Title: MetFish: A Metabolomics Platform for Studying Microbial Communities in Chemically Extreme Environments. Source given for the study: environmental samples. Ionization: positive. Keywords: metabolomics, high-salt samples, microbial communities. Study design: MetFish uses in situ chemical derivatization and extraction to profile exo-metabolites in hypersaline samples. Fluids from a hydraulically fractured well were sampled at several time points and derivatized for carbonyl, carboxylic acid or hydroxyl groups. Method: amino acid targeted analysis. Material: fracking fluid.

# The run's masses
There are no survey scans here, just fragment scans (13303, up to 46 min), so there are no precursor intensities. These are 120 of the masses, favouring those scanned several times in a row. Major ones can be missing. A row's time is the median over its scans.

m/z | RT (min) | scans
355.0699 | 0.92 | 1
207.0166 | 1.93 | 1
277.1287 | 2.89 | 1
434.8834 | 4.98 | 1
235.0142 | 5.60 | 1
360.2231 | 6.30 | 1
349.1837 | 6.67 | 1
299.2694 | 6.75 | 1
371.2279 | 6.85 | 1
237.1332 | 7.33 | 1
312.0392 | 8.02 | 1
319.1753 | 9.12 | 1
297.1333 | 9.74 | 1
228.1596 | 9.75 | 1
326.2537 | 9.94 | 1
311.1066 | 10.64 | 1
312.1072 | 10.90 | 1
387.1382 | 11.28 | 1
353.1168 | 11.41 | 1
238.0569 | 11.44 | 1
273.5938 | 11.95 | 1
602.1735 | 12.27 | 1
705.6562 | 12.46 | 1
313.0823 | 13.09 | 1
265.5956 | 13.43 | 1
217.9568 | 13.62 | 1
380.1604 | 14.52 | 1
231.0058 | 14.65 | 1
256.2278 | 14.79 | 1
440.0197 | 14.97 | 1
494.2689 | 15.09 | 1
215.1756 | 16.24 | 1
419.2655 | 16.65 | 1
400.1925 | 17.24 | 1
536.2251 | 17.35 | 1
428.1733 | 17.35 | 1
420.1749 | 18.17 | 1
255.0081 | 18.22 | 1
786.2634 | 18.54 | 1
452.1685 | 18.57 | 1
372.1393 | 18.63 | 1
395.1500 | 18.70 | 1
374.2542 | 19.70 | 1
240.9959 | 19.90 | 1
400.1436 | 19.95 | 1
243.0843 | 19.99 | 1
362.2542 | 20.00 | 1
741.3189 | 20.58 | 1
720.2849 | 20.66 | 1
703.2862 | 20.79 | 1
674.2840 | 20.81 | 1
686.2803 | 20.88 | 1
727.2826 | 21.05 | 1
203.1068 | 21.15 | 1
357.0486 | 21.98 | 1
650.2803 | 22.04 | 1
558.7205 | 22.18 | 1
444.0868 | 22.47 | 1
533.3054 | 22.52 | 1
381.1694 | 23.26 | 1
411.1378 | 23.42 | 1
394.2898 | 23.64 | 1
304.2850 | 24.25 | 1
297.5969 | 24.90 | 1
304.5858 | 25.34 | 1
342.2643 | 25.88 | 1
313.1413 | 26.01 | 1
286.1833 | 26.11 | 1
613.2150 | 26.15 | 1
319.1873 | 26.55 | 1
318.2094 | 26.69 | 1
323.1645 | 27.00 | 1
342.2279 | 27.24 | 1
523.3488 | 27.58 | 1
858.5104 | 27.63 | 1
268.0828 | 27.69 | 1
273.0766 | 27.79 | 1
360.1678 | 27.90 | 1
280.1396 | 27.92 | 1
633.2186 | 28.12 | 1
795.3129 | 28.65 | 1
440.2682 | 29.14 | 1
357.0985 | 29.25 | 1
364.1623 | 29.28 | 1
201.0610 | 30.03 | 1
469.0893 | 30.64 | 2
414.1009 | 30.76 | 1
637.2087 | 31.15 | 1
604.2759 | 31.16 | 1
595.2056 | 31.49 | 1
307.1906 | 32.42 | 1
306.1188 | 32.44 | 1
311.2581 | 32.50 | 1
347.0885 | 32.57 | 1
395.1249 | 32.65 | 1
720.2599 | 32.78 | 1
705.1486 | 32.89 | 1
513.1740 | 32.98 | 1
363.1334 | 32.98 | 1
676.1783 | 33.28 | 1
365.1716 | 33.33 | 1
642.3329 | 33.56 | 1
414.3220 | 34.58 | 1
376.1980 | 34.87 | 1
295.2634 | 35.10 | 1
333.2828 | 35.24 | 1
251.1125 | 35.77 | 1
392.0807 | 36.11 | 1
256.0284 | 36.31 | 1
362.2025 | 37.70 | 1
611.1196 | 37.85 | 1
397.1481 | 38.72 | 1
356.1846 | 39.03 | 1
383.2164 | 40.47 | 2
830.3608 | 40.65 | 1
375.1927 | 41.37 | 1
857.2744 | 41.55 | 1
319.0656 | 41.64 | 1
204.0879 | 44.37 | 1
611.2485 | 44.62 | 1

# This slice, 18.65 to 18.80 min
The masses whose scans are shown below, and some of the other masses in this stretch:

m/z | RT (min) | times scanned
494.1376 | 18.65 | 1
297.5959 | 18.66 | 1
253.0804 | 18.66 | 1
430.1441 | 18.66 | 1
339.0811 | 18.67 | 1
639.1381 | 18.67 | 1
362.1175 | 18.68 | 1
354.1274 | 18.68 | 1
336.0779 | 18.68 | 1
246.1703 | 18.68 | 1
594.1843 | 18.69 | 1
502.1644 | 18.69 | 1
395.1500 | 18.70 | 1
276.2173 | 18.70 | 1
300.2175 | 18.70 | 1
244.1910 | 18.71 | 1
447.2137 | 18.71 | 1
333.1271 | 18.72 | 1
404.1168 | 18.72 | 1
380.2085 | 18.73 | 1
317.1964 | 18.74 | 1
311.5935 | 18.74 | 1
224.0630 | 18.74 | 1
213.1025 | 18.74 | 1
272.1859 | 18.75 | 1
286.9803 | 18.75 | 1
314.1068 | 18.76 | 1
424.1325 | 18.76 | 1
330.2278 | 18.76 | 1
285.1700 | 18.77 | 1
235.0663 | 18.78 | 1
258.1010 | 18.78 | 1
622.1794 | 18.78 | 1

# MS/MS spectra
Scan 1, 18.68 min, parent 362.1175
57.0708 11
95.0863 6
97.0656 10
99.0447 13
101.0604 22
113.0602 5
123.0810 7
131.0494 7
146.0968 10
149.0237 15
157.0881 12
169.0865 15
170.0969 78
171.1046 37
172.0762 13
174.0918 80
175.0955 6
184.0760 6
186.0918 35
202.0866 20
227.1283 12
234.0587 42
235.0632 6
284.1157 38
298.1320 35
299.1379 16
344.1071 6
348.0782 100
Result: Ion C17H20N3O4S+, likely [M+H]+ of C17H19N3O4S; structure open. Estimated probability 0.96. Likely class: Naphthalenes.
Annotated peaks:
- 344.1071 C17H18N3O3S+ loss of H2O
- 298.1320 C17H18N2O3+•
- 234.0587 C12H12NO2S+
- 202.0866 C12H12NO2+
- 186.0918 C12H12NO+
- 172.0762 C11H10NO+
- 169.0865 C9H13O3+
- 149.0237 C8H5O3+
- 146.0968 C10H12N+
- 131.0494 C9H7O+
- 123.0810 C8H11O+
- 113.0602 C6H9O2+
- 101.0604 C5H9O2+
- 99.0447 C5H7O2+
- 97.0656 C6H9O+
- 95.0863 C7H11+
- 57.0708 C4H9+

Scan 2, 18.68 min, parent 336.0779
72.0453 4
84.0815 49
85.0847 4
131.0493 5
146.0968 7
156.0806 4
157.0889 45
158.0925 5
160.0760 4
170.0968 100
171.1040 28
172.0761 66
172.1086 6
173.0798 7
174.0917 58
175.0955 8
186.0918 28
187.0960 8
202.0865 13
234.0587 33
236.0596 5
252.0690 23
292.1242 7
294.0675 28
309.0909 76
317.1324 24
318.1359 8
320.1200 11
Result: Neutral losses: C2H2O to 294.0675. Small ions: 84.0815 C5H10N+. Commonly read as 84.0815 (lysine or pipecolate immonium), though other structures fit. No confident formula. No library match.

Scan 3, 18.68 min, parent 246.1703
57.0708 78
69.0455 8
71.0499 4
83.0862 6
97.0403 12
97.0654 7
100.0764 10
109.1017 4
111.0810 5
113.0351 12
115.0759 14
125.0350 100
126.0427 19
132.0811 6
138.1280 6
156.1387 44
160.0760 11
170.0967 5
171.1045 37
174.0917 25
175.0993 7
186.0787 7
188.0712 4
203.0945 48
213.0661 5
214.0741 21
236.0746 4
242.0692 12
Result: Composition C12H24NO4+; not identified further. Much of the strong signal is not assigned to this ion.

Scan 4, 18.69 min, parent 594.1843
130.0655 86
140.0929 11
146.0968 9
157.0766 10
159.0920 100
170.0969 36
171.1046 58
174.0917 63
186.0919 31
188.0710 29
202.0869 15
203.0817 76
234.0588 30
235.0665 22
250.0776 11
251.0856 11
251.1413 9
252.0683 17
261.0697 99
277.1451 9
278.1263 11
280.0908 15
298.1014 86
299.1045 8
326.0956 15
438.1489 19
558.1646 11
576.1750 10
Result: Neutral losses: 2 H2O to 558.1646. Small ions: 159.0920 C10H11N2+, 157.0766 C10H9N2+, 146.0968 C10H12N+, 130.0655 C9H8N+. Commonly read as 159.0920 (tryptophan immonium), 130.0655 (indole methylene), though other structures fit. No confident formula. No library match.

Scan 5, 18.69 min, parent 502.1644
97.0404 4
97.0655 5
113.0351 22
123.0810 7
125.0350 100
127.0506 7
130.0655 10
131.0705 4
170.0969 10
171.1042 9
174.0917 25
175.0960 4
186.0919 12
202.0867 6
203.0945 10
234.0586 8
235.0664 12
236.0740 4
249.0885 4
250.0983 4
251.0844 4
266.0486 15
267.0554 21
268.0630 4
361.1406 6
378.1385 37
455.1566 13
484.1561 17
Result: Neutral losses: H2O to 484.1561. Ranked ion formulas (unconfirmed): C22H22F2N7O5+, score 0.60; C24H28N3O7S+, score 0.40. Top candidate: [M+H]+ of C22H21F2N7O5. Assuming C22H22F2N7O5+: assigned product ions: 484.1561 C22H20F2N7O4+, 267.0554 C7H9F2N4O5+, 130.0655 C9H8N+, 127.0506 C5H7N2O2+, 125.0350 C5H5N2O2+, 123.0810 C8H11O+, 113.0351 C4H5N2O2+, 97.0655 C6H9O+. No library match.

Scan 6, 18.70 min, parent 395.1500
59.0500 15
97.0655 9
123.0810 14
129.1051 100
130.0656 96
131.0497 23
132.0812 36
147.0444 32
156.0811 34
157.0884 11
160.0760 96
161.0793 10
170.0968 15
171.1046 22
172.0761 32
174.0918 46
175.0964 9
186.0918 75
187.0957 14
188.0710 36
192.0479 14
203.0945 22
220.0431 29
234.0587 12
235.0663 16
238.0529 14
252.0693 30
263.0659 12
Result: Small ions: 156.0811 C11H10N+, 132.0812 C9H10N+, 130.0656 C9H8N+, 123.0810 C8H11O+, 97.0655 C6H9O+, 59.0500 C3H7O+. Commonly read as 130.0656 (indole methylene), though other structures fit. No confident formula. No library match.

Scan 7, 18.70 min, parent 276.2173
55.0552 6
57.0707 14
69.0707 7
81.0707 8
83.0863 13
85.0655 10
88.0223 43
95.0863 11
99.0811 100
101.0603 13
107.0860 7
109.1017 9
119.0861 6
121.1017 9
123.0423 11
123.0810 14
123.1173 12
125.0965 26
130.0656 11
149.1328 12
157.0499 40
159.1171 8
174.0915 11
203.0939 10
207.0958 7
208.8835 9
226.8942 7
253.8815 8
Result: Ion C14H30NO4+, likely [M+NH4]+ of C14H26O4; structure open. Estimated probability 0.93.
Annotated peaks:
- 159.1171 C12H15+
- 149.1328 C11H17+
- 125.0965 C8H13O+
- 123.1173 C9H15+
- 123.0810 C8H11O+
- 121.1017 C9H13+
- 119.0861 C9H11+
- 109.1017 C8H13+
- 107.0860 C8H11+
- 101.0603 C5H9O2+
- 99.0811 C6H11O+
- 95.0863 C7H11+
- 85.0655 C5H9O+
- 83.0863 C6H11+
- 81.0707 C6H9+
- 69.0707 C5H9+
- 57.0707 C4H9+
- 55.0552 C4H7+

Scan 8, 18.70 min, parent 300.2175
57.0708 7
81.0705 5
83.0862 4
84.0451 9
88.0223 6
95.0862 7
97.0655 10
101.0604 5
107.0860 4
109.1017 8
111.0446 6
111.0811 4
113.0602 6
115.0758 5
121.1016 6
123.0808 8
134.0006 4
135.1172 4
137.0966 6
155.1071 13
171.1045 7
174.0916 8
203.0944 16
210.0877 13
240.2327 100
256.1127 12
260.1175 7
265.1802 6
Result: Composition C16H30NO4+; not identified further. Estimated probability 0.92.
Annotated peaks:
- 265.1802 C16H25O3+ loss of H2O + NH3
- 155.1071 C9H15O2+
- 137.0966 C9H13O+
- 135.1172 C10H15+
- 123.0808 C8H11O+
- 121.1016 C9H13+
- 115.0758 C6H11O2+
- 113.0602 C6H9O2+
- 111.0446 C6H7O2+
- 109.1017 C8H13+
- 107.0860 C8H11+
- 101.0604 C5H9O2+
- 97.0655 C6H9O+
- 95.0862 C7H11+
- 84.0451 C4H6NO+
- 83.0862 C6H11+
- 81.0705 C6H9+
- 57.0708 C4H9+

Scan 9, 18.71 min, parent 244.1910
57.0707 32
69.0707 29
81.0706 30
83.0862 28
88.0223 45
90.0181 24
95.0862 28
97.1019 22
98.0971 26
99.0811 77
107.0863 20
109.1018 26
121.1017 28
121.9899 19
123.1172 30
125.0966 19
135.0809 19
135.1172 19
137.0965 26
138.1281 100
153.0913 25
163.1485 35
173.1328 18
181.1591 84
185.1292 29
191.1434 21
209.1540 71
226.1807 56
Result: Composition C13H26NO3+; not identified further. Estimated probability 0.98.
Annotated peaks:
- 226.1807 C13H24NO2+ loss of H2O
- 209.1540 C13H21O2+ loss of H2O + NH3
- 191.1434 C13H19O+ loss of 2 H2O + NH3
- 181.1591 C12H21O+ loss of CH5NO2
- 173.1328 C13H17+
- 163.1485 C12H19+
- 135.1172 C10H15+
- 125.0966 C8H13O+
- 123.1172 C9H15+
- 121.1017 C9H13+
- 109.1018 C8H13+
- 107.0863 C8H11+
- 99.0811 C6H11O+
- 97.1019 C7H13+
- 95.0862 C7H11+
- 83.0862 C6H11+
- 81.0706 C6H9+
- 69.0707 C5H9+
- 57.0707 C4H9+

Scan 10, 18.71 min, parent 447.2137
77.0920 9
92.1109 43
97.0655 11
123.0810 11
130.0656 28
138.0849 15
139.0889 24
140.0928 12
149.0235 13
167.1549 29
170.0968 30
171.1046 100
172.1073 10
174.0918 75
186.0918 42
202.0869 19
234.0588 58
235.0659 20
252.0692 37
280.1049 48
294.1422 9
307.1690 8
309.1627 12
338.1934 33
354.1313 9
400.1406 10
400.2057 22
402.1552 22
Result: Small ions: 167.1549 C10H19N2+, 130.0656 C9H8N+, 123.0810 C8H11O+, 97.0655 C6H9O+. Commonly read as 130.0656 (indole methylene), though other structures fit. No confident formula. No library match.

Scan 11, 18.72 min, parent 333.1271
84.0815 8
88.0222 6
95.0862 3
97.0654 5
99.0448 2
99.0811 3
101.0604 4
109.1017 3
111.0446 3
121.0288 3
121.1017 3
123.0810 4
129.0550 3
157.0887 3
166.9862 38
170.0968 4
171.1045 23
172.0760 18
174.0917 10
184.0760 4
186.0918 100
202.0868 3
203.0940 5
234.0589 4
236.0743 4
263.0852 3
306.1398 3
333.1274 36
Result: Ion C17H21N2O3S+, likely [M+H]+ of C17H20N2O3S; structure open. Estimated probability 0.84.
Annotated peaks:
- 333.1274 C17H21N2O3S+ (precursor)
- 186.0918 C12H12NO+
- 184.0760 C12H10NO+
- 172.0760 C11H10NO+
- 123.0810 C8H11O+
- 97.0654 C6H9O+
- 88.0222 C3H6NS+
- 84.0815 C5H10N+

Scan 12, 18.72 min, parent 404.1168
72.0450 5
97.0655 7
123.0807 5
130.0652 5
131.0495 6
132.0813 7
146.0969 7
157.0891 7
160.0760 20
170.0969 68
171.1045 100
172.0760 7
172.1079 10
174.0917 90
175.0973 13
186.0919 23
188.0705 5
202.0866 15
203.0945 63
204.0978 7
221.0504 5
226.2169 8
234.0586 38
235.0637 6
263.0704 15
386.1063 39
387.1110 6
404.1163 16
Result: Ion formula probably C20H22NO6S+. Estimated probability 0.56.
Annotated peaks:
- 404.1163 C20H22NO6S+ (precursor)
- 386.1063 C20H20NO5S+ loss of H2O
- 234.0586 C12H12NO2S+
- 203.0945 C12H13NO2+•
- 202.0866 C12H12NO2+
- 186.0919 C12H12NO+
- 172.0760 C11H10NO+
- 160.0760 C10H10NO+
- 146.0969 C10H12N+
- 132.0813 C9H10N+
- 131.0495 C9H7O+
- 130.0652 C9H8N+
- 123.0807 C8H11O+
- 97.0655 C6H9O+
- 72.0450 C3H6NO+

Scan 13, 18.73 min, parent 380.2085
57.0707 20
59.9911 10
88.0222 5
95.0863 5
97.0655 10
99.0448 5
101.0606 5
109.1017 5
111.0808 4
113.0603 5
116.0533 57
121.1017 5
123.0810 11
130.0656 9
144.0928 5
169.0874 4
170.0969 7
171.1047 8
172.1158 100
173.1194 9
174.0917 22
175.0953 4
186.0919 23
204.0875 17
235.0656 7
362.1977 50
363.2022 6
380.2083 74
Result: Small ions: 130.0656 C9H8N+, 123.0810 C8H11O+, 99.0448 C5H7O2+, 97.0655 C6H9O+, 95.0863 C7H11+, 57.0707 C4H9+. No confident formula. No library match.

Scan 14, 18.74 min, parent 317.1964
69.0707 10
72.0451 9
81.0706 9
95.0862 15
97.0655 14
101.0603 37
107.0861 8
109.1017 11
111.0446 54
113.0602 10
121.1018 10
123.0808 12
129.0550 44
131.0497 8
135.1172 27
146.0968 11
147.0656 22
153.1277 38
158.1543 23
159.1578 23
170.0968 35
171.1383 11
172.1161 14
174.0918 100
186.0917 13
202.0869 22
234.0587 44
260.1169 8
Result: Ion formula probably C16H29O6+. The call may need more than this one scan. Estimated probability 0.58.
Annotated peaks:
- 171.1383 C10H19O2+
- 153.1277 C10H17O+
- 147.0656 C6H11O4+
- 135.1172 C10H15+
- 131.0497 C9H7O+
- 129.0550 C6H9O3+
- 123.0808 C8H11O+
- 121.1018 C9H13+
- 113.0602 C6H9O2+
- 111.0446 C6H7O2+
- 109.1017 C8H13+
- 107.0861 C8H11+
- 101.0603 C5H9O2+
- 97.0655 C6H9O+
- 95.0862 C7H11+
- 81.0706 C6H9+
- 69.0707 C5H9+

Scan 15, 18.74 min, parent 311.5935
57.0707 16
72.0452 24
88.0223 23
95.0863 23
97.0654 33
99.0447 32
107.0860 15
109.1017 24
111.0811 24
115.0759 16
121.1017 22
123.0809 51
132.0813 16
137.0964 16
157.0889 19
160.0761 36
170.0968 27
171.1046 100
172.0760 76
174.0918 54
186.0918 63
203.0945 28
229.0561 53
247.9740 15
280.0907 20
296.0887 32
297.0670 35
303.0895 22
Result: Small ions: 111.0811 C7H11O+, 109.1017 C8H13+, 107.0860 C8H11+, 99.0447 C5H7O2+, 97.0654 C6H9O+, 95.0863 C7H11+, 72.0452 C3H6NO+, 57.0707 C4H9+. No confident formula. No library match.

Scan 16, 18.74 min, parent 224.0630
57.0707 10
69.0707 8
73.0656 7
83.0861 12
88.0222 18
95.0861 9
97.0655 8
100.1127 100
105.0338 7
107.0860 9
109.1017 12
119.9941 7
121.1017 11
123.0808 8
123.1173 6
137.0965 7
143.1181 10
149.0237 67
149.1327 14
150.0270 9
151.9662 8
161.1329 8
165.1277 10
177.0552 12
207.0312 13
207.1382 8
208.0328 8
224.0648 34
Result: Small ions: 73.0656 C4H9O+. No confident formula. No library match.

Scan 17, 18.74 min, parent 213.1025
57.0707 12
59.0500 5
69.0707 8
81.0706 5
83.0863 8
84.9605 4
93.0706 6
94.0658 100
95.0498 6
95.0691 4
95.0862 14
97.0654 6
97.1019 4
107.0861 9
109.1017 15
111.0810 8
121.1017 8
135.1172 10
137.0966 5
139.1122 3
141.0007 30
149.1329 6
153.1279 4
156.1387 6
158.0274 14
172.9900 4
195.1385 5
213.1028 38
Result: Tentatively 1,3-Diphenylurea, O=C(Nc1ccccc1)Nc1ccccc1 (C13H12N2O, [M+H]+). Estimated probability 0.62. Likely class: Benzene and substituted derivatives.
Annotated peaks:
- 213.1028 C13H13N2O+ (precursor)
- 97.0654 C6H9O+
- 95.0498 C6H7O+
- 94.0658 C6H8N+
- 93.0706 C7H9+
- 81.0706 C6H9+
- 69.0707 C5H9+
- 59.0500 C3H7O+
Chance of each structure for C13H12N2O [M+H]+:
- 1,3-Diphenylurea, O=C(Nc1ccccc1)Nc1ccccc1: 62%
- 2-[(E)-(phenylhydrazinylidene)methyl]phenol, Oc1ccccc1C=NNc1ccccc1: 8%
- something else: 30%

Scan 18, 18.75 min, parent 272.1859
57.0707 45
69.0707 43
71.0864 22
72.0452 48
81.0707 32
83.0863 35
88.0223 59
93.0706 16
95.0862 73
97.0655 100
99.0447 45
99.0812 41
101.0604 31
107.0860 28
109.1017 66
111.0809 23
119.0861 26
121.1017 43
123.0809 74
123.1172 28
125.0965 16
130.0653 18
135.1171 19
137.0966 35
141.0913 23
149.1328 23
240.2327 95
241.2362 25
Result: Small ions: 149.1328 C11H17+, 137.0966 C9H13O+, 135.1171 C10H15+, 125.0965 C8H13O+, 123.1172 C9H15+, 123.0809 C8H11O+, 121.1017 C9H13+, 111.0809 C7H11O+, 109.1017 C8H13+, 107.0860 C8H11+, 101.0604 C5H9O2+, 99.0812 C6H11O+, 99.0447 C5H7O2+, 97.0655 C6H9O+, 95.0862 C7H11+, 93.0706 C7H9+, 83.0863 C6H11+, 81.0707 C6H9+, 72.0452 C3H6NO+, 71.0864 C5H11+, 69.0707 C5H9+, 57.0707 C4H9+. No confident formula. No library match.

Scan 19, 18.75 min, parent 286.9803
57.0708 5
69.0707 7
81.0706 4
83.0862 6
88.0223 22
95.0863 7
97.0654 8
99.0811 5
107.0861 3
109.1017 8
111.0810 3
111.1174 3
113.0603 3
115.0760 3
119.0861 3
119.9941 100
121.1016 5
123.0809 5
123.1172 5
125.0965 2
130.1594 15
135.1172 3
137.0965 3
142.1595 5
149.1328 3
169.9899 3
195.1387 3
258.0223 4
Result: Small ions: 83.0862 C6H11+, 69.0707 C5H9+, 57.0708 C4H9+. No confident formula. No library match.

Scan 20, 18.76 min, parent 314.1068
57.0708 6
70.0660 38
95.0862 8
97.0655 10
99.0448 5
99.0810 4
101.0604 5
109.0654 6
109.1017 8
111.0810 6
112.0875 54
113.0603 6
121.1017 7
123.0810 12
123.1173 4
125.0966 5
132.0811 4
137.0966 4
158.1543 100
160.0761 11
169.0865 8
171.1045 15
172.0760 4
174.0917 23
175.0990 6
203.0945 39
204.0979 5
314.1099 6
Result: Small ions: 123.0810 C8H11O+, 121.1017 C9H13+, 113.0603 C6H9O2+, 112.0875 C5H10N3+, 111.0810 C7H11O+, 109.1017 C8H13+, 109.0654 C7H9O+, 99.0448 C5H7O2+, 97.0655 C6H9O+, 95.0862 C7H11+, 70.0660 C4H8N+, 57.0708 C4H9+. Commonly read as 70.0660 (proline immonium), though other structures fit. No confident formula. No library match.

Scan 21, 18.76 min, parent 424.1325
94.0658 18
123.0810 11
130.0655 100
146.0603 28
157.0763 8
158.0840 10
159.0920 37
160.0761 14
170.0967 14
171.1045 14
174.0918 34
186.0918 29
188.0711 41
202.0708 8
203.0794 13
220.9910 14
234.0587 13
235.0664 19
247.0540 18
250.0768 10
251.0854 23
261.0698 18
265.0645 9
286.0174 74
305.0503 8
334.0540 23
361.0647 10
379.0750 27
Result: Neutral losses: C2H7N to 379.0750. Small ions: 159.0920 C10H11N2+, 157.0763 C10H9N2+, 130.0655 C9H8N+, 123.0810 C8H11O+, 94.0658 C6H8N+. Commonly read as 159.0920 (tryptophan immonium), 130.0655 (indole methylene), though other structures fit. Ranked ion formulas (unconfirmed): C22H22N3O4S+, score 0.13. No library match.

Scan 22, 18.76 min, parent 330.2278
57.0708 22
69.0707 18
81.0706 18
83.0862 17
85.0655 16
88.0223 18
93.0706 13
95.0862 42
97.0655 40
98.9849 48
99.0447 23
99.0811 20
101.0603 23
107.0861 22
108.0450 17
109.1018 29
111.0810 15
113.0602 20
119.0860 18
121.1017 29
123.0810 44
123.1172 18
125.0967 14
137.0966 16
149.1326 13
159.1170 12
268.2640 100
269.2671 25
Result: Ion C17H32NO5+, likely [M+NH4]+ of C17H28O5; structure open. Estimated probability 0.72.
Annotated peaks:
- 159.1170 C12H15+
- 149.1326 C11H17+
- 137.0966 C9H13O+
- 125.0967 C8H13O+
- 123.1172 C9H15+
- 123.0810 C8H11O+
- 121.1017 C9H13+
- 119.0860 C9H11+
- 113.0602 C6H9O2+
- 111.0810 C7H11O+
- 109.1018 C8H13+
- 107.0861 C8H11+
- 101.0603 C5H9O2+
- 99.0811 C6H11O+
- 99.0447 C5H7O2+
- 97.0655 C6H9O+
- 95.0862 C7H11+
- 93.0706 C7H9+
- 85.0655 C5H9O+
- 83.0862 C6H11+
- 81.0706 C6H9+
- 69.0707 C5H9+
- 57.0708 C4H9+

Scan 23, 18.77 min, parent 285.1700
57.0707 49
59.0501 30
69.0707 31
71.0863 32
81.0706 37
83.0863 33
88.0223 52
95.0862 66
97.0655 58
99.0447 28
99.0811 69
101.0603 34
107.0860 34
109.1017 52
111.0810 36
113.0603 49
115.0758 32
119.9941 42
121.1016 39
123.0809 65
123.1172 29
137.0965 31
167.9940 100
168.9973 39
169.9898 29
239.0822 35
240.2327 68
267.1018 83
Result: Ion formula probably C15H25O5+. Estimated probability 0.78.
Annotated peaks:
- 137.0965 C9H13O+
- 123.1172 C9H15+
- 123.0809 C8H11O+
- 121.1016 C9H13+
- 115.0758 C6H11O2+
- 113.0603 C6H9O2+
- 111.0810 C7H11O+
- 109.1017 C8H13+
- 107.0860 C8H11+
- 101.0603 C5H9O2+
- 99.0811 C6H11O+
- 99.0447 C5H7O2+
- 97.0655 C6H9O+
- 95.0862 C7H11+
- 83.0863 C6H11+
- 81.0706 C6H9+
- 71.0863 C5H11+
- 69.0707 C5H9+
- 59.0501 C3H7O+
- 57.0707 C4H9+

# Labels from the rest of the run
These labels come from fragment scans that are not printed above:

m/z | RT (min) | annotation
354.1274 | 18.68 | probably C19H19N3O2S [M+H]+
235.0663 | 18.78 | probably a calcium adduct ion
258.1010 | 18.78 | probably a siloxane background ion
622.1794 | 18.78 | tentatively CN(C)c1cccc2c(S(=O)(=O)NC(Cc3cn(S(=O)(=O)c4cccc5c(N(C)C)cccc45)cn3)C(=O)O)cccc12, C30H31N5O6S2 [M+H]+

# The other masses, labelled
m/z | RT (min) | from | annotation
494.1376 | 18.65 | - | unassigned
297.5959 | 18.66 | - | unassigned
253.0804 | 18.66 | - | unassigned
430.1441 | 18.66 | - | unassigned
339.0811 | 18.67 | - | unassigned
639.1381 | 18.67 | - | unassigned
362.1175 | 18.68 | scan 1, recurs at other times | probably C17H19N3O4S [M+H]+ (perhaps background, or a peak's tail)
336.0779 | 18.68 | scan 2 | unassigned
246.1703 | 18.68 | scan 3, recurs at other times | probably C12H24NO4+ (the spectrum may be mixed) (perhaps background, or a peak's tail)
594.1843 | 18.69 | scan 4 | unassigned
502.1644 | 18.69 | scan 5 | unassigned
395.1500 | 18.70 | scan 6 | unassigned
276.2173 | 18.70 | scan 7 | probably C14H26O4 [M+NH4]+
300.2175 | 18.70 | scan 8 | C16H30NO4+
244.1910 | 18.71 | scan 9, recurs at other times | C13H26NO3+ (perhaps background, or a peak's tail)
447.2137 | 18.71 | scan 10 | unassigned
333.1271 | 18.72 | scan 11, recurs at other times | probably C17H20N2O3S [M+H]+ (perhaps background, or a peak's tail)
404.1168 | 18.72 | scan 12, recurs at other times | tentatively C20H22NO6S+ (perhaps background, or a peak's tail)
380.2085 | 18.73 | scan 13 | unassigned
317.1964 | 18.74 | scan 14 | tentatively C16H29O6+
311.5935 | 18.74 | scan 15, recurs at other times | unassigned (perhaps background, or a peak's tail)
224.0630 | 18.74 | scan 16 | unassigned
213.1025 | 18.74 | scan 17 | tentatively 1,3-Diphenylurea, C13H12N2O [M+H]+, usually a lab contaminant
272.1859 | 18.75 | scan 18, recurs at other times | unassigned (perhaps background, or a peak's tail)
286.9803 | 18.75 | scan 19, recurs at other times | unassigned (perhaps background, or a peak's tail)
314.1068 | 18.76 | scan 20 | unassigned
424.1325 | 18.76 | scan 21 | unassigned
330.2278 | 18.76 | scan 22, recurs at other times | probably C17H28O5 [M+NH4]+ (perhaps background, or a peak's tail)
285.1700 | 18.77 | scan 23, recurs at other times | tentatively C15H25O5+ (perhaps background, or a peak's tail)